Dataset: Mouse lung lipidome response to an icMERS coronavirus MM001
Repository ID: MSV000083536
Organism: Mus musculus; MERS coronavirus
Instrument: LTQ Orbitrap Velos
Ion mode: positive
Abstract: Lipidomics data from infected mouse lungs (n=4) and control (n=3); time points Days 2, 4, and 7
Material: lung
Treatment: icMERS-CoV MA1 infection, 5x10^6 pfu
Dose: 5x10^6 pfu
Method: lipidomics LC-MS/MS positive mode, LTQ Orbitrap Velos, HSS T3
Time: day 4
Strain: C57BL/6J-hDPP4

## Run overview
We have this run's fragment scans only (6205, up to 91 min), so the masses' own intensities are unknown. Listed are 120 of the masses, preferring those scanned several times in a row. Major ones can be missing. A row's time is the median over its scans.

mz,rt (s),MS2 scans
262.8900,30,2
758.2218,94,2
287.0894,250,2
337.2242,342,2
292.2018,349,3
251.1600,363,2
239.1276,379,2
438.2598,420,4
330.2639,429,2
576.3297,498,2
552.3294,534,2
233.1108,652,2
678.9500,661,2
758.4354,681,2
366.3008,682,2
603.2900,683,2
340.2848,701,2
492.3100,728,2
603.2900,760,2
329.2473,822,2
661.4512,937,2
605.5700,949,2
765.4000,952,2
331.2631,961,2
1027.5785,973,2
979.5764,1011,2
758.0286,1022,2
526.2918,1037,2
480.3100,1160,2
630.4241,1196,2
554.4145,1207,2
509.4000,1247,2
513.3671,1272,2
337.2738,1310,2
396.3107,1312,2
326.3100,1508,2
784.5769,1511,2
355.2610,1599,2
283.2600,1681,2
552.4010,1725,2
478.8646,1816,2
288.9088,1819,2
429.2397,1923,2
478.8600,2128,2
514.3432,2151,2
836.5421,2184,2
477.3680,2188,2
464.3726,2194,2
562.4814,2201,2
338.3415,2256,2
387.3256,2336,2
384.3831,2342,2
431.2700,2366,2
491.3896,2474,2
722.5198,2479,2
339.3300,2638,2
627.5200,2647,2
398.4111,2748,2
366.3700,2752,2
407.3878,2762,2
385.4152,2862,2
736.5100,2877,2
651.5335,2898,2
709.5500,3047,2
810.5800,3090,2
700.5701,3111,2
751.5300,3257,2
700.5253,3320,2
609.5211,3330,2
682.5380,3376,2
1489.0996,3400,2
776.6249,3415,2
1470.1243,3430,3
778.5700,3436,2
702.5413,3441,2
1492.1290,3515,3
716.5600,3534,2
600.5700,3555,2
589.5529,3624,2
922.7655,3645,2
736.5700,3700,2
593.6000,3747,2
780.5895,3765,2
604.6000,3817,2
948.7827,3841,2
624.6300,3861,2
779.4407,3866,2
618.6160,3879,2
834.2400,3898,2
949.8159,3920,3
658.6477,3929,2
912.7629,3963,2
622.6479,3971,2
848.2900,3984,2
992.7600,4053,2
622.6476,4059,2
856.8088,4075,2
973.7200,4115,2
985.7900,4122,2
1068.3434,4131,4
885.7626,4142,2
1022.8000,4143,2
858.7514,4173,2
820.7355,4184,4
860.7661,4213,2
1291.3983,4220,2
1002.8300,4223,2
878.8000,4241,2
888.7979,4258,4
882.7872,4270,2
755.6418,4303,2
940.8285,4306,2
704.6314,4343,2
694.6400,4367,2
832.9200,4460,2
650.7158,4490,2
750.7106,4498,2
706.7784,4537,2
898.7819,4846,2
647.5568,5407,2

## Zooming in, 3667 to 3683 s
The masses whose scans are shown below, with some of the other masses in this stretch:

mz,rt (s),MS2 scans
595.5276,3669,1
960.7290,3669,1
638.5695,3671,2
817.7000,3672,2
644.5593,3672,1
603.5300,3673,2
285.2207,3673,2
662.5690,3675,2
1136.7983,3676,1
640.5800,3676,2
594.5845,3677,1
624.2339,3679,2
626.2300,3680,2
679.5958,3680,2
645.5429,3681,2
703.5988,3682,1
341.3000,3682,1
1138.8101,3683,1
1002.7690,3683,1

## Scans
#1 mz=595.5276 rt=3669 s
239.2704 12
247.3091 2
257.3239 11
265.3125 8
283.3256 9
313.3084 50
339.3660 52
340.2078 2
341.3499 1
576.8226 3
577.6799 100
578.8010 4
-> Best ion formula, uncertain: C37H71O5+. This scan alone may not settle the call.

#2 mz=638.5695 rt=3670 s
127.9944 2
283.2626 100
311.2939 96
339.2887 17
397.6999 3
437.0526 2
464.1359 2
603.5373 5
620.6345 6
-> Fragment formulas: 603.5373 C39H71O4+, 339.2887 C21H39O3+, 311.2939 C20H39O2+, 283.2626 C18H35O2+. Likely formula C39H72O5 ([M+NH4]+, ion C39H76NO5+). Confidence 0.99. Class: Glycerolipids.

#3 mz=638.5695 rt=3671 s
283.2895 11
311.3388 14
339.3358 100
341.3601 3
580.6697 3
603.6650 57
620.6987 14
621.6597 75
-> Ion formula C39H76NO5+; adduct and structure open. This scan alone may not settle the call. Much of the strong signal is not assigned to this ion.

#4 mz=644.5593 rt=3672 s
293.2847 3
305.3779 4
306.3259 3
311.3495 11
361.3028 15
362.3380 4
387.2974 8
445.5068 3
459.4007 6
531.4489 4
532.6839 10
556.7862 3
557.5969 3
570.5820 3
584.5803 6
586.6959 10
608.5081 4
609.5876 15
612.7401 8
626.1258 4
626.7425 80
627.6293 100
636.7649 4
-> Ion formula C41H74NO4+; adduct and structure open. Another ion of the same compound would help confirm this.

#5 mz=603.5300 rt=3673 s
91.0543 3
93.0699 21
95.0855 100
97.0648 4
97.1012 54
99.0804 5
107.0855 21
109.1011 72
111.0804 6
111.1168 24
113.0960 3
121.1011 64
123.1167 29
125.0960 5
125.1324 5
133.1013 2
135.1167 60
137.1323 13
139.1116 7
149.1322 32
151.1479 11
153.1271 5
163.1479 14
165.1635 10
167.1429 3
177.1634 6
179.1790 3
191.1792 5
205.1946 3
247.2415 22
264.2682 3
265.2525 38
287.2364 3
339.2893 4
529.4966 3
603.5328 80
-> Assigned ions: 109.1011 C8H13+, 95.0855 C7H11+. Likely formula C39H72O5 ([M+H-H2O]+, ion C39H71O4+). Confidence 0.96. Class: Glycerolipids.

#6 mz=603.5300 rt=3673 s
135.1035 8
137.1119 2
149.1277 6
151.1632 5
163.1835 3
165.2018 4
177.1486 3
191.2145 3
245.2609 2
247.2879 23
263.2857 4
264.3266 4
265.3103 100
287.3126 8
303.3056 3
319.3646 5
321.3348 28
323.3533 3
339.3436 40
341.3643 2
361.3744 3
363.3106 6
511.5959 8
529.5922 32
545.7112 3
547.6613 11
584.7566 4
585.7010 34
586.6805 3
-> Ion formula C39H71O4+; adduct and structure open. This scan alone may not settle the call.

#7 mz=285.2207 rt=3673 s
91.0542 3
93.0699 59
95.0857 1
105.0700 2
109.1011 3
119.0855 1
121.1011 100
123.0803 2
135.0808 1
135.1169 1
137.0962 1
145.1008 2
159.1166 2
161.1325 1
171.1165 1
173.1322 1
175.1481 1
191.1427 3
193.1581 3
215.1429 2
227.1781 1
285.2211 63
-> Peaks explained: 121.1011 C9H13+, 93.0699 C7H9+. Ion formula C20H29O+; adduct and structure open. Confidence 0.99. Class: Prenol lipids.

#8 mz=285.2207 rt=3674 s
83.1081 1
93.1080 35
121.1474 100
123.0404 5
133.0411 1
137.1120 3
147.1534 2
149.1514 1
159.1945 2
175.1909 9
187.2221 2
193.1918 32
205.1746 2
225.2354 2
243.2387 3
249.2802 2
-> Ion formula C20H29O+; adduct and structure open. This scan alone may not settle the call. Much of the strong signal is not assigned to this ion.

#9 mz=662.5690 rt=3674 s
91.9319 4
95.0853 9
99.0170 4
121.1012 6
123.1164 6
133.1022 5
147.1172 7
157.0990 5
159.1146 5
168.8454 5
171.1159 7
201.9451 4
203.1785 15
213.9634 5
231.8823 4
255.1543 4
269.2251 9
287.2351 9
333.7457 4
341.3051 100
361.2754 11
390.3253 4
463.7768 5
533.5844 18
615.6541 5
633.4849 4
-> Assigned product ions: 341.3051 C21H41O3+, 203.1785 C15H23+. Best ion formula, uncertain: C41H76NO5+.

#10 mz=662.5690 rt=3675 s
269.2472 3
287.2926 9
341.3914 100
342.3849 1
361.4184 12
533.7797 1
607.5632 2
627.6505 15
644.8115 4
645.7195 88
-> Ion formula C41H76NO5+; adduct and structure open. This scan alone may not settle the call. Much of the strong signal is not assigned to this ion.

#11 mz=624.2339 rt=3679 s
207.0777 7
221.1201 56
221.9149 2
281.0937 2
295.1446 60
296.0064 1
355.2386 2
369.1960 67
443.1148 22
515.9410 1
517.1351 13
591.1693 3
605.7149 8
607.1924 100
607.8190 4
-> Reads as siloxane background ion. This scan alone may not settle the call. Confidence 0.93.

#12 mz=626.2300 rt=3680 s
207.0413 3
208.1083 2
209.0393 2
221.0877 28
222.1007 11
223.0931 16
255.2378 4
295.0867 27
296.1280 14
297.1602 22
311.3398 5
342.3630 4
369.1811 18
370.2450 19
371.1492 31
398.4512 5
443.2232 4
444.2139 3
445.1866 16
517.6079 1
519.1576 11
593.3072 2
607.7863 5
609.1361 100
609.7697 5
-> Reads as siloxane background ion. This scan alone may not settle the call. Confidence 0.93.

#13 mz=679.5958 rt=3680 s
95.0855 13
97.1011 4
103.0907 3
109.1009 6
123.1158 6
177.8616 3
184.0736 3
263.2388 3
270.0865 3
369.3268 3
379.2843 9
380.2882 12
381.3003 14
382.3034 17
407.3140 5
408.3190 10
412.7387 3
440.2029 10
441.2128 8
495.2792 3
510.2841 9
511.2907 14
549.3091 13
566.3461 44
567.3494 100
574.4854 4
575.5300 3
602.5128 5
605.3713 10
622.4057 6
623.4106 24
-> Fragments with one fitting formula: 109.1009 C8H13+, 95.0855 C7H11+. No formula scored well. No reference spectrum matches.

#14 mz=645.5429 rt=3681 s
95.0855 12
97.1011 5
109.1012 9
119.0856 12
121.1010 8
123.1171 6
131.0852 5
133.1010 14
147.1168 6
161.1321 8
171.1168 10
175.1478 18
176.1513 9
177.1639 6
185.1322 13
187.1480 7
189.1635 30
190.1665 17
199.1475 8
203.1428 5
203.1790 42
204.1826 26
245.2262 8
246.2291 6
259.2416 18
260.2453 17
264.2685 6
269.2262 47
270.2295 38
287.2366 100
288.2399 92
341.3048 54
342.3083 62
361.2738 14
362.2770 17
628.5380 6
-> Peaks explained: 341.3048 C21H41O3+, 287.2366 C20H31O+, 269.2262 C20H29+. Likely formula C41H72O5 ([M+H]+, ion C41H73O5+). Confidence 0.92. Class: Glycerolipids.

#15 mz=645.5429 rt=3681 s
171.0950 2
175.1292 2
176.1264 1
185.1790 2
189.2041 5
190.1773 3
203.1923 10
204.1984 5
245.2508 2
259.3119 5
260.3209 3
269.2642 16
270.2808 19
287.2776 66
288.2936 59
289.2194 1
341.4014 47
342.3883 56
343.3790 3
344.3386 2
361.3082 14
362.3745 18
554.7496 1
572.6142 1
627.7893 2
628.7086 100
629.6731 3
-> Ion formula C41H73O5+; adduct and structure open. This scan alone may not settle the call. Much of the strong signal is not assigned to this ion.

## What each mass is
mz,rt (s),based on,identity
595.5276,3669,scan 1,tentatively C37H71O5+
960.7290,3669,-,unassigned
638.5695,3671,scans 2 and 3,probably C39H72O5 [M+NH4]+
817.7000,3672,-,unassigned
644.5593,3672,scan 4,probably C41H74NO4+
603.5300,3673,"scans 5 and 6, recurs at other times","probably C39H72O5 [M+H-H2O]+ (perhaps background, or a peak's tail)"
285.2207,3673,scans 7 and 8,C20H29O+
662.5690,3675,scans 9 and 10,tentatively C41H76NO5+
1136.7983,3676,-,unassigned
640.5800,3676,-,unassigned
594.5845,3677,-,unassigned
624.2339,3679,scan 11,probably a siloxane background ion
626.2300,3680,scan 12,probably a siloxane background ion
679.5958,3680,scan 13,unassigned
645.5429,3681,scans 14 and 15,probably C41H72O5 [M+H]+
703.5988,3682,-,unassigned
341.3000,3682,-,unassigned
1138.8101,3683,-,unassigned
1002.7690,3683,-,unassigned